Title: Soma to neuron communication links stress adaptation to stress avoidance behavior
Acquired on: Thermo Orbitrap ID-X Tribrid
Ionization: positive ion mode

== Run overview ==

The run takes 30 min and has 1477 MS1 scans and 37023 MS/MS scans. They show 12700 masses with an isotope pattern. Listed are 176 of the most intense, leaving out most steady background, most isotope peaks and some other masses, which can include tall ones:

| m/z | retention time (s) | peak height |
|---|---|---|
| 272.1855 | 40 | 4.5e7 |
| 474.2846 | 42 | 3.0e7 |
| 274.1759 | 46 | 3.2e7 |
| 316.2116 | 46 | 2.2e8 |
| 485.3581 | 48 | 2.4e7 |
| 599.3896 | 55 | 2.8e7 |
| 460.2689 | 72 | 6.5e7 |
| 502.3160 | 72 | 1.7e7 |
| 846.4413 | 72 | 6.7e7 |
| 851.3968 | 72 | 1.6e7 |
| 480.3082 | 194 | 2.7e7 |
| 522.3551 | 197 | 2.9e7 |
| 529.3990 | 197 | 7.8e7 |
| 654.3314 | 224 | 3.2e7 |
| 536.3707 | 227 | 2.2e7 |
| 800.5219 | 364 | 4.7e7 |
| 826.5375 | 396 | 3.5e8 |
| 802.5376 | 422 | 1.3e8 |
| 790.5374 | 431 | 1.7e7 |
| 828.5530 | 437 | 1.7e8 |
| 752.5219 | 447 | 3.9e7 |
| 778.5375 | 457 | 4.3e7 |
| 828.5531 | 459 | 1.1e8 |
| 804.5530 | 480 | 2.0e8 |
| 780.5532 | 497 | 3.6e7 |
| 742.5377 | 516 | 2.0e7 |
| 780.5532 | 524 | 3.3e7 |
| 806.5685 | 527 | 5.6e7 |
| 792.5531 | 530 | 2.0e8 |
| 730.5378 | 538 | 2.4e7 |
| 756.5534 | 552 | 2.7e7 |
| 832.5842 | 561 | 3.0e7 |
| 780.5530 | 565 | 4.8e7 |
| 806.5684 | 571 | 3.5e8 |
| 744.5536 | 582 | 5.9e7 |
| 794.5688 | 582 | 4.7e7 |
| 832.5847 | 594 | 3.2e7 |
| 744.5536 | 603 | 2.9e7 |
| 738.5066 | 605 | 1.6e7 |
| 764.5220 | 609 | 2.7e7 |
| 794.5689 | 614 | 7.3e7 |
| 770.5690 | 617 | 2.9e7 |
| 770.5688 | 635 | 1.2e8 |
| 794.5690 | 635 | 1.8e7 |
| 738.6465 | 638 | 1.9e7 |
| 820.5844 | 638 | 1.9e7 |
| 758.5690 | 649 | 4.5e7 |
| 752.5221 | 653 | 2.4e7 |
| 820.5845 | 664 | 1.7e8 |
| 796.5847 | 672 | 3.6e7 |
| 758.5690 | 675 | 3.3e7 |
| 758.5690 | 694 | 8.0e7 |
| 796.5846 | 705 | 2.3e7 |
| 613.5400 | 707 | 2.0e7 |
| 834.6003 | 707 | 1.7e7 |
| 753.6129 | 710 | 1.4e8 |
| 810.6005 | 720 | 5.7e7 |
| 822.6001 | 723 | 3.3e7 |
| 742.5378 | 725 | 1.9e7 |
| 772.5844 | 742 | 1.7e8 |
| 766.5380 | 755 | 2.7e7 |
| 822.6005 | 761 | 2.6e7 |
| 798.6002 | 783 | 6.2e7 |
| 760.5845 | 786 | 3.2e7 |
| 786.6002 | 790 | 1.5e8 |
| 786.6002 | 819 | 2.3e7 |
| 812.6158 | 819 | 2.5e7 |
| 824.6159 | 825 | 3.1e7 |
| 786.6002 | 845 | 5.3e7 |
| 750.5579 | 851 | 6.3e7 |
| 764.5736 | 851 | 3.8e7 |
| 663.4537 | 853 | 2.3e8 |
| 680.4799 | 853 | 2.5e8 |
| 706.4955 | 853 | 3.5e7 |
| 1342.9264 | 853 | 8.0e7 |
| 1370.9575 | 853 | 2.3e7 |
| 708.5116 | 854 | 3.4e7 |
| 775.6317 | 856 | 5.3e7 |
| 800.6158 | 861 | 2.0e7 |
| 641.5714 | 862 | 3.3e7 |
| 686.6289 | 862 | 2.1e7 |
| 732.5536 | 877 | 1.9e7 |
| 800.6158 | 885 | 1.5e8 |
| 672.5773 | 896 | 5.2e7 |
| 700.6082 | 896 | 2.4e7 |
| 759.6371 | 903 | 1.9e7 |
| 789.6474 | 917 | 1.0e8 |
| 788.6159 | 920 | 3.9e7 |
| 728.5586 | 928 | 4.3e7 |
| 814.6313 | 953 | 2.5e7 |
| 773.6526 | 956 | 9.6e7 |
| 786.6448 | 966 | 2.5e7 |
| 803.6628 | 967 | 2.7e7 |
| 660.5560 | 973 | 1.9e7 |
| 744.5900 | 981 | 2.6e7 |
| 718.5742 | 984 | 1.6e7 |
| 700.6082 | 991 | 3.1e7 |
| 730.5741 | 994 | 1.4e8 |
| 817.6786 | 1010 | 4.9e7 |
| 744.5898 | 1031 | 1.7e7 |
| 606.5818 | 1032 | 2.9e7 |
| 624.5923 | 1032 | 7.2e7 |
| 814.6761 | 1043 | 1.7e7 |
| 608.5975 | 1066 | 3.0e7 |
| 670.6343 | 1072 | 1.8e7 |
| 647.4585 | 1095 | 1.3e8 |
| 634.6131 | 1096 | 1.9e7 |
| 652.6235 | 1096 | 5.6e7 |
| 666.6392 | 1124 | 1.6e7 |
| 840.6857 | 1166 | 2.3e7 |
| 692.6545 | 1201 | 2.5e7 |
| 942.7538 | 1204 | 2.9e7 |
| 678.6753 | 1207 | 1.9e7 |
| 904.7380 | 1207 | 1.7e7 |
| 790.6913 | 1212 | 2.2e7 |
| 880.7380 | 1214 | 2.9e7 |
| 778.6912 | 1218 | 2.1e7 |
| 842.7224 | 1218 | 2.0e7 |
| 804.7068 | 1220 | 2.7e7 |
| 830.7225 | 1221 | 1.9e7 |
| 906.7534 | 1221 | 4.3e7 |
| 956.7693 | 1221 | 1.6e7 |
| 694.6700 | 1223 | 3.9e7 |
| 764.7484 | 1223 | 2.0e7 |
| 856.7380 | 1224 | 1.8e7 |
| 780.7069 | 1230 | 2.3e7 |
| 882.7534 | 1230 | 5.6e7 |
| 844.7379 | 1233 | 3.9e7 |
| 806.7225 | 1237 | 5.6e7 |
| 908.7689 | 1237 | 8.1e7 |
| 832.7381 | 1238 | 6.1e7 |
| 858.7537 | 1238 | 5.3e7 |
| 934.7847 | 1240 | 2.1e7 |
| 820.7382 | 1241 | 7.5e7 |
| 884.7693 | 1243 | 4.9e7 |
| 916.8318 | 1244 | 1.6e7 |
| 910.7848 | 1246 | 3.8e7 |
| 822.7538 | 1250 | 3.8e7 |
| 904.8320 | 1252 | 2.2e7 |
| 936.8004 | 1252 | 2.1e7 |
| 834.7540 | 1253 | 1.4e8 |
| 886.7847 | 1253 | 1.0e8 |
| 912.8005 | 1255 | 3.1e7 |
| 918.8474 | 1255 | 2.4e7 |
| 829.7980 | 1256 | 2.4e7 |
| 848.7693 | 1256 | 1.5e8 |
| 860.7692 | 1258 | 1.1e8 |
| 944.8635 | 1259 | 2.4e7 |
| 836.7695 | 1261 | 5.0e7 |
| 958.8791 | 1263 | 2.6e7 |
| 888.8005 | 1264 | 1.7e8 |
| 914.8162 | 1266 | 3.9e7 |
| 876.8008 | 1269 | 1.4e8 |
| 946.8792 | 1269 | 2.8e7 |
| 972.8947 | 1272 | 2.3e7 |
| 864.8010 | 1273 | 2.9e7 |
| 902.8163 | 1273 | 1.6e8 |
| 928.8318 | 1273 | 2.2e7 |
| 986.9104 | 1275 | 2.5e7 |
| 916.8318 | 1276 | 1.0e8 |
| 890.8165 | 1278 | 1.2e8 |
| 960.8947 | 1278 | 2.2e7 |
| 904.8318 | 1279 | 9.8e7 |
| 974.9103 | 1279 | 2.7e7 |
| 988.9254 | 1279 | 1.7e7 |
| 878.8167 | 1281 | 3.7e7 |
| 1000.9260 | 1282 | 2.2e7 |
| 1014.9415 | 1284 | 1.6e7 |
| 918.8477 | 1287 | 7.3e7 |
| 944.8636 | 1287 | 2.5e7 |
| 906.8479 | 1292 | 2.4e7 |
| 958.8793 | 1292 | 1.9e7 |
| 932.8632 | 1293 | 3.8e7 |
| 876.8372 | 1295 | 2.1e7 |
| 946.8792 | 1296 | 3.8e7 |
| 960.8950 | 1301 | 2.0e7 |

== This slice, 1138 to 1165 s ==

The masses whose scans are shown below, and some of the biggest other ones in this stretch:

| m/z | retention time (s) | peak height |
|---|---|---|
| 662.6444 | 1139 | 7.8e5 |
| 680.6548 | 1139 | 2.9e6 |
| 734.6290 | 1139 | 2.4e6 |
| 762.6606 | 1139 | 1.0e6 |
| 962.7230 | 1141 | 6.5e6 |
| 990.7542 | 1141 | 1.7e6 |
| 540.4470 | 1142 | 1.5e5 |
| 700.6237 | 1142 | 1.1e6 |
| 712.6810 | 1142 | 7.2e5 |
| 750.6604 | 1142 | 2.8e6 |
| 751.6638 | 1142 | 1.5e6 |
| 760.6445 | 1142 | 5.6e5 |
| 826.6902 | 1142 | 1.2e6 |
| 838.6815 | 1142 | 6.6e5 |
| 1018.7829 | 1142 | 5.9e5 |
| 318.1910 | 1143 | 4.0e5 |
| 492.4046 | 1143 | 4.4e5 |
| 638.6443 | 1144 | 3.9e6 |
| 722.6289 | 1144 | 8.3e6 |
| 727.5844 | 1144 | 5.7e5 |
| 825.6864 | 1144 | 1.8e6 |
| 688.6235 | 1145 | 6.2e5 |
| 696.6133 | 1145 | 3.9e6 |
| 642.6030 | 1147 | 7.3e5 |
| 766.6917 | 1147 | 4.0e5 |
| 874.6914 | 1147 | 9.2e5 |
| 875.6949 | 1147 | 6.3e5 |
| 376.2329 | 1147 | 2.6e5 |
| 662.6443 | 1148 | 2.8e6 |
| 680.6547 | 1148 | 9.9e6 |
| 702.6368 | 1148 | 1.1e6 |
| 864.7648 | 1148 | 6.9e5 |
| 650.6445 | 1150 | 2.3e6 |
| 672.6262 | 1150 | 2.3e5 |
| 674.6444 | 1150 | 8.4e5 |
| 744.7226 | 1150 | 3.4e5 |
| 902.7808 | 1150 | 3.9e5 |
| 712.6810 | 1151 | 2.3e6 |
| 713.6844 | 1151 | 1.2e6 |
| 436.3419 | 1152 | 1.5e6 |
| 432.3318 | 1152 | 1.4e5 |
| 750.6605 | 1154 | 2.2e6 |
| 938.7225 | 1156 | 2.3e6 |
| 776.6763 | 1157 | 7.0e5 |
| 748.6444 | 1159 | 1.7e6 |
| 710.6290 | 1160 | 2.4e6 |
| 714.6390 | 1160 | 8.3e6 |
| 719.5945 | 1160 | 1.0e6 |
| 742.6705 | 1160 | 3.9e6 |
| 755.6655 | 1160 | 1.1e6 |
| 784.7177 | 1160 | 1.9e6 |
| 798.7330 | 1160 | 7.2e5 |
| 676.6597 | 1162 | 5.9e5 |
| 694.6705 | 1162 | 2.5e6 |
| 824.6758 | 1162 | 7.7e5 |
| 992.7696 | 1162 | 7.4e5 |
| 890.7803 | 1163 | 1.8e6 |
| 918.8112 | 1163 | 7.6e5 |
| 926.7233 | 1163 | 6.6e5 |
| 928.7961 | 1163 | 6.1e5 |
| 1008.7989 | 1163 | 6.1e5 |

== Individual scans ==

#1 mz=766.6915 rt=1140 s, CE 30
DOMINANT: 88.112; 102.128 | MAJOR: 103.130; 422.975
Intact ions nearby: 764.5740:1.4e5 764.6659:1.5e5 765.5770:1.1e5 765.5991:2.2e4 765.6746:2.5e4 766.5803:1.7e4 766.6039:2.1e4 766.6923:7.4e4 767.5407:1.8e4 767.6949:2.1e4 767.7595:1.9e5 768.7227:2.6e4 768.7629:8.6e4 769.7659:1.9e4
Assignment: Tentative composition C47H92NO6+. Estimated probability 0.89.

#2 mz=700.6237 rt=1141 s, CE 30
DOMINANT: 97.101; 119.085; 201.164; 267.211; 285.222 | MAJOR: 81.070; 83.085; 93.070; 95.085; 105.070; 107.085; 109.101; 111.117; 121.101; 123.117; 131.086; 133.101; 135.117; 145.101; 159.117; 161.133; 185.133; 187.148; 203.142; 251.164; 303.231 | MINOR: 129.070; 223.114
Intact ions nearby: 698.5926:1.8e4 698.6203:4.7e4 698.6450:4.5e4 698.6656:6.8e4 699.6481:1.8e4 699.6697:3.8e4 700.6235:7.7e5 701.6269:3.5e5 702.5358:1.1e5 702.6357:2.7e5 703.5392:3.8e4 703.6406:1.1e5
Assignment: Fragments: 267.211 C20H27+, 201.164 C15H21+, 119.085 C9H11+, 97.101 C7H13+. C45H82NO4+; most likely C45H78O4 as [M+NH4]+. No structure assigned. Estimated probability 0.73.

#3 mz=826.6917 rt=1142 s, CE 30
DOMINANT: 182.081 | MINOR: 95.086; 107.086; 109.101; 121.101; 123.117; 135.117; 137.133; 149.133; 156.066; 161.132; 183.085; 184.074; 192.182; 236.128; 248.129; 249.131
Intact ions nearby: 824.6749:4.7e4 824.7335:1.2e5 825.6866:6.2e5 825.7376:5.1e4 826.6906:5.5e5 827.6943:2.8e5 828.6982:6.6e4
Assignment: Tentative composition C52H92NO6+. The call may need more than this one scan. Estimated probability 0.62.

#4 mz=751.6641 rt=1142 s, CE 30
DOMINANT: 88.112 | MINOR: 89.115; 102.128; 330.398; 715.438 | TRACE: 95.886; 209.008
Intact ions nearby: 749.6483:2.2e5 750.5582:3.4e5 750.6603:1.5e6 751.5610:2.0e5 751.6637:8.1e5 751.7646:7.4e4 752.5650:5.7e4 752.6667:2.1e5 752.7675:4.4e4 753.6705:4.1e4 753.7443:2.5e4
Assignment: Tentative composition C46H88NO6+. The selected precursor is its M+1 isotope peak. Estimated probability 0.75.

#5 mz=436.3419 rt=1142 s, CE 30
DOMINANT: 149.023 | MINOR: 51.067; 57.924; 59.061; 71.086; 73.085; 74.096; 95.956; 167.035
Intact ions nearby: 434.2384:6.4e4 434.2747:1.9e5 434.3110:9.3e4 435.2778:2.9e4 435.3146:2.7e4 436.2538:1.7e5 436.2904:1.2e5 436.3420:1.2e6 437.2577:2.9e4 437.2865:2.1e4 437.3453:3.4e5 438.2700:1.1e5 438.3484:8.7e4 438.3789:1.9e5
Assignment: Peaks explained: 149.023 C8H5O3+, 71.086 C5H11+. C26H46NO4+; most likely C26H42O4 as [M+NH4]+. No structure assigned. Estimated probability 0.91.
Possible structures for C26H42O4 [M+NH4]+ (probability):
  0.11 Dinonyl phthalate, CCCCCCCCCOC(=O)c1ccccc1C(=O)OCCCCCCCCC
  0.05 Octyl decyl phthalate, CCCCCCCCCCOC(=O)c1ccccc1C(=O)OCCCCCCCC
  0.04 1-O-heptyl 2-O-undecyl benzene-1,2-dicarboxylate, CCCCCCCCCCCOC(=O)c1ccccc1C(=O)OCCCCCCC
  0.03 bis(2-ethylheptyl) benzene-1,2-dicarboxylate, CCCCCC(CC)COC(=O)c1ccccc1C(=O)OCC(CC)CCCCC
  0.77 other

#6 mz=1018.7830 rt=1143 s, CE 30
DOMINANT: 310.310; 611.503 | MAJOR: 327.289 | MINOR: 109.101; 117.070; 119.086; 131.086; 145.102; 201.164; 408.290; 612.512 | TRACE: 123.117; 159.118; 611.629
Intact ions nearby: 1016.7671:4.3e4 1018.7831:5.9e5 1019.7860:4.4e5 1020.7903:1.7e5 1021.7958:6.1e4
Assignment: Assigned ions: 611.503 C40H67O4+, 327.289 C20H39O3+, 310.310 C20H40NO+. C60H109NO9P+; most likely C60H108NO9P as [M+H]+. No structure assigned. Estimated probability 0.95. Class: Glycerophospholipids.
Possible structures for C60H108NO9P [M+H]+ (probability):
  0.27 CCC=CCC=CCC=CCC=CCC=CCCCC(=O)OC(COC(=O)CCCCCCCCCCCCCCCC)COP(=O)(O)OCCNC(=O)CCCCCCCCCCCCCCCCC
  0.22 CCC=CCC=CCC=CCC=CCC=CCCCC(=O)OCC(COP(=O)(O)OCCNC(=O)CCCCCCCCCCCCCCCCC)OC(=O)CCCCCCCCCCCCCCCC
  0.51 other

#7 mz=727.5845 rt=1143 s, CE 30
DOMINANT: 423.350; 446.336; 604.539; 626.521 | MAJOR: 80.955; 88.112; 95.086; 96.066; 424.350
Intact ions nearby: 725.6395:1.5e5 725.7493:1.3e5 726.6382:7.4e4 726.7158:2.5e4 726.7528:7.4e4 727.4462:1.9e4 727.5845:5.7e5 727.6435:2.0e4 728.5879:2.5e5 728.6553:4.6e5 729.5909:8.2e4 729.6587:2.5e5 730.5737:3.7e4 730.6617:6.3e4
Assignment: The ion is C44H80NaO6+. A better scan would help confirm this.

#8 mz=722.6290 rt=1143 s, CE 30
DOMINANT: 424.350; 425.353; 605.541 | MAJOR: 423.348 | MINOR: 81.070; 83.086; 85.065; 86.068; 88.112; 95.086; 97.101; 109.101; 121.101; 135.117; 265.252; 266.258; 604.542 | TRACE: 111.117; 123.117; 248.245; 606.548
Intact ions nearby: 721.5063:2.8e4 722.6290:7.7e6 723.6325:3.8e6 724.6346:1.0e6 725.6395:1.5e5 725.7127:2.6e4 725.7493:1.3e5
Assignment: Fragment formulas: 95.086 C7H11+, 85.065 C5H9O+. The ion is C44H84NO6+.

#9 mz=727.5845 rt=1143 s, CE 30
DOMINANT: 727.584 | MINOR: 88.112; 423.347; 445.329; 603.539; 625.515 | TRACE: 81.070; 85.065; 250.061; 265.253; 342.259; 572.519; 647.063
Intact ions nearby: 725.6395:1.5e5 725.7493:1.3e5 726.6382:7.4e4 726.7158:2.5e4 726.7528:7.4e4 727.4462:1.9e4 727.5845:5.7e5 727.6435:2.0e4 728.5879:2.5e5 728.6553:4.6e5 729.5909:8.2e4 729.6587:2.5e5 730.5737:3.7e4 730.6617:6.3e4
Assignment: Assigned ions: 625.515 C39H70NaO4+, 445.329 C28H45O4+, 85.065 C5H9O+, 81.070 C6H9+. Tentative composition C44H80NaO6+.

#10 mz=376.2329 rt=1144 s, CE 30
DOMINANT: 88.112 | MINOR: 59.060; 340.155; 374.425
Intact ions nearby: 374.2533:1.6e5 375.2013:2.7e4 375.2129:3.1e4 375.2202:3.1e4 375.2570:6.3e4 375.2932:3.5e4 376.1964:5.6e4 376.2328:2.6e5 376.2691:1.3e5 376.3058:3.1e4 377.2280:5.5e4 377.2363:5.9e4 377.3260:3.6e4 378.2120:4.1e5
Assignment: Tentative composition C18H34NO7+. This ion alone may not settle the call. Estimated probability 0.63.

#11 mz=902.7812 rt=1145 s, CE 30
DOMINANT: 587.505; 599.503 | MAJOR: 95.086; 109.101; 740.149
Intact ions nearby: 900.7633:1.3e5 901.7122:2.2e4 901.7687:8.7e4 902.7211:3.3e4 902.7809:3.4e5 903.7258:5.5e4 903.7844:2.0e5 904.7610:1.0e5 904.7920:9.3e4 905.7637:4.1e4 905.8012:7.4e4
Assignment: The ion is C56H104NO7+. A better scan would help confirm this. Estimated probability 0.95.

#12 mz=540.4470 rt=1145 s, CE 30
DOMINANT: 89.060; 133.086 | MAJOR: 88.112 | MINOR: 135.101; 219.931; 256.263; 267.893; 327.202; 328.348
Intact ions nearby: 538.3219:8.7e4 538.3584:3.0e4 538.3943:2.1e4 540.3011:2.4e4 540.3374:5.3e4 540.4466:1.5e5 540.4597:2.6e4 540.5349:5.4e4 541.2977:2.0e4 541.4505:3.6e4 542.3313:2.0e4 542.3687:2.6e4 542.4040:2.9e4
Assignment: Assigned product ions: 256.263 C16H34NO+, 135.101 C6H15O3+. Tentative composition C28H62NO8+. Estimated probability 0.69. Class: Organooxygen compounds. The spectrum may be mixed.

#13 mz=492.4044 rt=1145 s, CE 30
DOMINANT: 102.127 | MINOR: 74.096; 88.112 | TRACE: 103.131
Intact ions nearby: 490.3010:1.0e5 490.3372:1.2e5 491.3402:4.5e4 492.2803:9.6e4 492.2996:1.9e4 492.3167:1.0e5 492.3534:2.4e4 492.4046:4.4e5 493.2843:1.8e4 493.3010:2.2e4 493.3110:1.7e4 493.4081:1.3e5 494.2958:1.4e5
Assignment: Tentative composition C30H54NO4+. Estimated probability 0.80.

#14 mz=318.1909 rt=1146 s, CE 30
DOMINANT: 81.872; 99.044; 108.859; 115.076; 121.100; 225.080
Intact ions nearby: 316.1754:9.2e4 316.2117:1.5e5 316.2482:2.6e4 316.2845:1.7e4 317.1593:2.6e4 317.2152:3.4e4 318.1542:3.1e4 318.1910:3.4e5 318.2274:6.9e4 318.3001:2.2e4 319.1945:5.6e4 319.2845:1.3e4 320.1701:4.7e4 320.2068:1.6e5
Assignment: Assigned ions: 115.076 C6H11O2+, 99.044 C5H7O2+. Tentative composition C15H28NO6+. Some main peaks are unassigned, so the spectrum may be mixed.

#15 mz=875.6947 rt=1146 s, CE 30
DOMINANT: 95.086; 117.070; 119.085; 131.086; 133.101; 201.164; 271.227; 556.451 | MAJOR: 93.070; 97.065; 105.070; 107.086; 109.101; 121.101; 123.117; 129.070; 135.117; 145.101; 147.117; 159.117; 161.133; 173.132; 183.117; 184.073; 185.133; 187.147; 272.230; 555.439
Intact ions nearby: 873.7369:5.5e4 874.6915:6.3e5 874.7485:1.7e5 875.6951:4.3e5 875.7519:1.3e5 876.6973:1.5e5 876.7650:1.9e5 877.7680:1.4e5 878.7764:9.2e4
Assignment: Small ions: 133.101 C10H13+, 131.086 C10H11+, 119.085 C9H11+, 117.070 C9H9+, 95.086 C7H11+.

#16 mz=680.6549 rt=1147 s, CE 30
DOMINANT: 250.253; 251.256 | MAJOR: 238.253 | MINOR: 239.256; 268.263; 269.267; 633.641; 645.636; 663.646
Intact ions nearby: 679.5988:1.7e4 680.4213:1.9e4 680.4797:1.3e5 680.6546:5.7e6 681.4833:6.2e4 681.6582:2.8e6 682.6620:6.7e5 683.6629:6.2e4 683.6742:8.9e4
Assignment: Assigned product ions: 268.263 C17H34NO+, 250.253 C17H32N+, 238.253 C16H32N+. C43H86NO4+; most likely C43H85NO4 as [M+H]+. No structure assigned. Estimated probability 0.97.

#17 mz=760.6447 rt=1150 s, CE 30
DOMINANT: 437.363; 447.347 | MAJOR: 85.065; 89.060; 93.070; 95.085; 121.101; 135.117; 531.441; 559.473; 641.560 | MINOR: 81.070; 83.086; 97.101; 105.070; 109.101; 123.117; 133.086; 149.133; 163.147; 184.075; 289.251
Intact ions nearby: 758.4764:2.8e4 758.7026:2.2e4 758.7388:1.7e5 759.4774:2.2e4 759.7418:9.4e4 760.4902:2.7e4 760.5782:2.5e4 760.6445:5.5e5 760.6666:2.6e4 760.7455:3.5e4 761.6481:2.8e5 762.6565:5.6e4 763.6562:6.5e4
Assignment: Assigned product ions: 559.473 C36H63O4+, 121.101 C9H13+, 95.085 C7H11+, 85.065 C5H9O+. The ion is C47H86NO6+. Estimated probability 0.97. Class: Glycerolipids.

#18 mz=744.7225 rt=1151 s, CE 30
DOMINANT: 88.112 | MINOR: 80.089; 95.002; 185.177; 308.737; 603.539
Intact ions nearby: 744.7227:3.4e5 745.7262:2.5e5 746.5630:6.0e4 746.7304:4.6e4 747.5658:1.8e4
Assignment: Small ions: 88.112 C5H14N+. Tentative formulas, best first: C49H94NO3+, score 0.61.

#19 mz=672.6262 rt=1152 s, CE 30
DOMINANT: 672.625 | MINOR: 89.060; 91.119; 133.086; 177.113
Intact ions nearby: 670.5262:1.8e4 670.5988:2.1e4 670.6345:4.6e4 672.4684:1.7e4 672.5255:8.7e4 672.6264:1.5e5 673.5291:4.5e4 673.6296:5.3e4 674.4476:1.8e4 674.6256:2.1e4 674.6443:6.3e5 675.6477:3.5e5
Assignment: Tentatively the lipid Cer 42:1;O2 (C42H83NO3, [M+Na]+). This ion alone may not settle the call. Estimated probability 0.67.

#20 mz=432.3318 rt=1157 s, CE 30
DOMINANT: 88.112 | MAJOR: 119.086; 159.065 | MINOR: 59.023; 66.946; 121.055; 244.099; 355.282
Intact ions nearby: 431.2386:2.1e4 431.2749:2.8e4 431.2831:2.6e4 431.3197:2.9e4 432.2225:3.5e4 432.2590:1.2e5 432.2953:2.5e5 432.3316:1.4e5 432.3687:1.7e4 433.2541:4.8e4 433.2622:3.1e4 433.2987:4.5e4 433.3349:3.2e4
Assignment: Small ions: 159.065 C7H11O4+, 119.086 C9H11+, 88.112 C5H14N+. Tentative formulas, best first: C23H46NO6+, score 0.79. The spectrum may be mixed.

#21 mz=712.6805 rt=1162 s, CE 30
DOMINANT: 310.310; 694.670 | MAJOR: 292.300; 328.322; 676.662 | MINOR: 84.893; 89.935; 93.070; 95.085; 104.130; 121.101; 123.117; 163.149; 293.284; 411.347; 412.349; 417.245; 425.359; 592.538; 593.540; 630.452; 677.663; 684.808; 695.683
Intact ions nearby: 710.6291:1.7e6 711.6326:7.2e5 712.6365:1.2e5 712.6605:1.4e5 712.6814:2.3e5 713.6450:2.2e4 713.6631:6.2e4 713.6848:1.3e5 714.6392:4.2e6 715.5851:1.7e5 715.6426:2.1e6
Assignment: Fragment formulas: 694.670 C44H88NO4+, 310.310 C20H40NO+, 292.300 C20H38N+. C44H90NO5+; most likely C44H89NO5 as [M+H]+. No structure assigned. Estimated probability 0.94.

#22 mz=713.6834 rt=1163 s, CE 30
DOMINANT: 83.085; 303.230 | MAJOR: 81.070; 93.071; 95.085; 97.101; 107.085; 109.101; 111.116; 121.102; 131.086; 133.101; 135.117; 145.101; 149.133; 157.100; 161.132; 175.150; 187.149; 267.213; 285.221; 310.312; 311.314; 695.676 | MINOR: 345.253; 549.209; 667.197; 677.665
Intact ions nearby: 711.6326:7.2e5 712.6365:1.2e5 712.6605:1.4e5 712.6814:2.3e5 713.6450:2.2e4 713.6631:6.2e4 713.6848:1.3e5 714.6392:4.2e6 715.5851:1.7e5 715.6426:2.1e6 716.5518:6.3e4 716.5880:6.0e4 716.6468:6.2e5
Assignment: Tentative composition C44H90NO5+. The selected precursor is its M+1 isotope peak. Estimated probability 0.81.

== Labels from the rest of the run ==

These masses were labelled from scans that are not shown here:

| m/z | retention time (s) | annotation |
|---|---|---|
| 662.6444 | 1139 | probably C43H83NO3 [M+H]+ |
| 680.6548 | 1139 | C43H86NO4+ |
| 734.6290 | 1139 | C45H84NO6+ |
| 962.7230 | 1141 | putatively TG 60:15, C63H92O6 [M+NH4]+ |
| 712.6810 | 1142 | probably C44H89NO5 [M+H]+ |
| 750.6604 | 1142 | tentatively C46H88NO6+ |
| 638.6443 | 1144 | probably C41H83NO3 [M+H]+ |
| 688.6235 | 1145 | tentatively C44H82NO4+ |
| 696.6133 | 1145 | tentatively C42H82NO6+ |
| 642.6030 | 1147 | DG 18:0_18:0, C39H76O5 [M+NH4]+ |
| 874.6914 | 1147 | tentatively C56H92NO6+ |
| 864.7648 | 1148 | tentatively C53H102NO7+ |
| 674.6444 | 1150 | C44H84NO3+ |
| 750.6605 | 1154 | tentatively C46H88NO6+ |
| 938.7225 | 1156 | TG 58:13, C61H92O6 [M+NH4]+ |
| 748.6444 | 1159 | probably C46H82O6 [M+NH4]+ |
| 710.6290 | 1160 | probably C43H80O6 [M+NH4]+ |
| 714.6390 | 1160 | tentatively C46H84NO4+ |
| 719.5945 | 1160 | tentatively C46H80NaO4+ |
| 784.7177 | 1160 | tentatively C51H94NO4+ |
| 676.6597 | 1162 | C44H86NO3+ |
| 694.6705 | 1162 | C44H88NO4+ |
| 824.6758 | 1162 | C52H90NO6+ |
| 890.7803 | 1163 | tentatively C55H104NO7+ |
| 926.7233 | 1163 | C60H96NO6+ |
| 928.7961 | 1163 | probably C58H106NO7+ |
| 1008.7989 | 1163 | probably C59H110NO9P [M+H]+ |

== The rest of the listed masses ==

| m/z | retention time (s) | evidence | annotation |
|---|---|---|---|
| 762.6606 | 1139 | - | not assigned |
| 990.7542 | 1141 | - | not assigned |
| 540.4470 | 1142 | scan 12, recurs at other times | tentatively C28H62NO8+ (the spectrum may be mixed) (perhaps background, or a peak's tail) |
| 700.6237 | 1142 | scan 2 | probably C45H78O4 [M+NH4]+ |
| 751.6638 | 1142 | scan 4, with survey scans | probably an isotope peak of 750.6604 |
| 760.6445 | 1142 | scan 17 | C47H86NO6+ |
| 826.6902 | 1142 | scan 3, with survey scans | probably an isotope peak of 825.6864, and not the ion that its scan alone suggests |
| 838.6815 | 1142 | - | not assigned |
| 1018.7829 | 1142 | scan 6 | probably C60H108NO9P [M+H]+ |
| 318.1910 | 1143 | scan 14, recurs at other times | tentatively C15H28NO6+ (the spectrum may be mixed) (perhaps background, or a peak's tail) |
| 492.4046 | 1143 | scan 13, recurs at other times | tentatively C30H54NO4+ (perhaps background, or a peak's tail) |
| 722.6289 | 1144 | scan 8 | probably C44H84NO6+ |
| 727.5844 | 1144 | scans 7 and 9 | probably C44H80NaO6+ |
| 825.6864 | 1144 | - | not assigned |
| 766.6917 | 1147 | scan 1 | tentatively C47H92NO6+ |
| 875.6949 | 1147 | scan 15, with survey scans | probably an isotope peak of 874.6914 |
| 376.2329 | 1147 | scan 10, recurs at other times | tentatively C18H34NO7+ (perhaps background, or a peak's tail) |
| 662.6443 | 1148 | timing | probably [M+H-H2O]+ of the molecule that gives 680.6547 (C43H85NO4) |
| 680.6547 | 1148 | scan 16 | probably C43H85NO4 [M+H]+ |
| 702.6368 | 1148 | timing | probably [M+Na]+ of the molecule that gives 680.6547 (C43H85NO4) |
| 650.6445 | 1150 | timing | probably [M+H]+ of the molecule that gives 672.6262 (tentatively Cer 42:1;O2) |
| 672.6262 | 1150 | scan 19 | tentatively Cer 42:1;O2, C42H83NO3 [M+Na]+ |
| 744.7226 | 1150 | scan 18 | not assigned |
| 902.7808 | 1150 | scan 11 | probably C56H104NO7+ |
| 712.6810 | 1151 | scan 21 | probably C44H89NO5 [M+H]+ |
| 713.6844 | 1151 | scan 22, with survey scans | probably an isotope peak of 712.6810 |
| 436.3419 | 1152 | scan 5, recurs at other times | probably C26H42O4 [M+NH4]+ (perhaps background, or a peak's tail) |
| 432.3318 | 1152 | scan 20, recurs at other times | not assigned (perhaps background, or a peak's tail) |
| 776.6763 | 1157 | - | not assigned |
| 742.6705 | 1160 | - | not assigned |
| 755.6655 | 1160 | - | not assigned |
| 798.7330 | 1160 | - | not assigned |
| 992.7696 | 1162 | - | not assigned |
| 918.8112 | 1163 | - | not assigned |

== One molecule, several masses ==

- At 1148 s, 3 masses probably come from one molecule, C43H85NO4: 680.6547 [M+H]+, 702.6368 [M+Na]+ and 662.6443 [M+H-H2O]+.
- At 1150 s, 2 masses probably come from one molecule, tentatively Cer 42:1;O2 (C42H83NO3): 672.6262 [M+Na]+ and 650.6445 [M+H]+.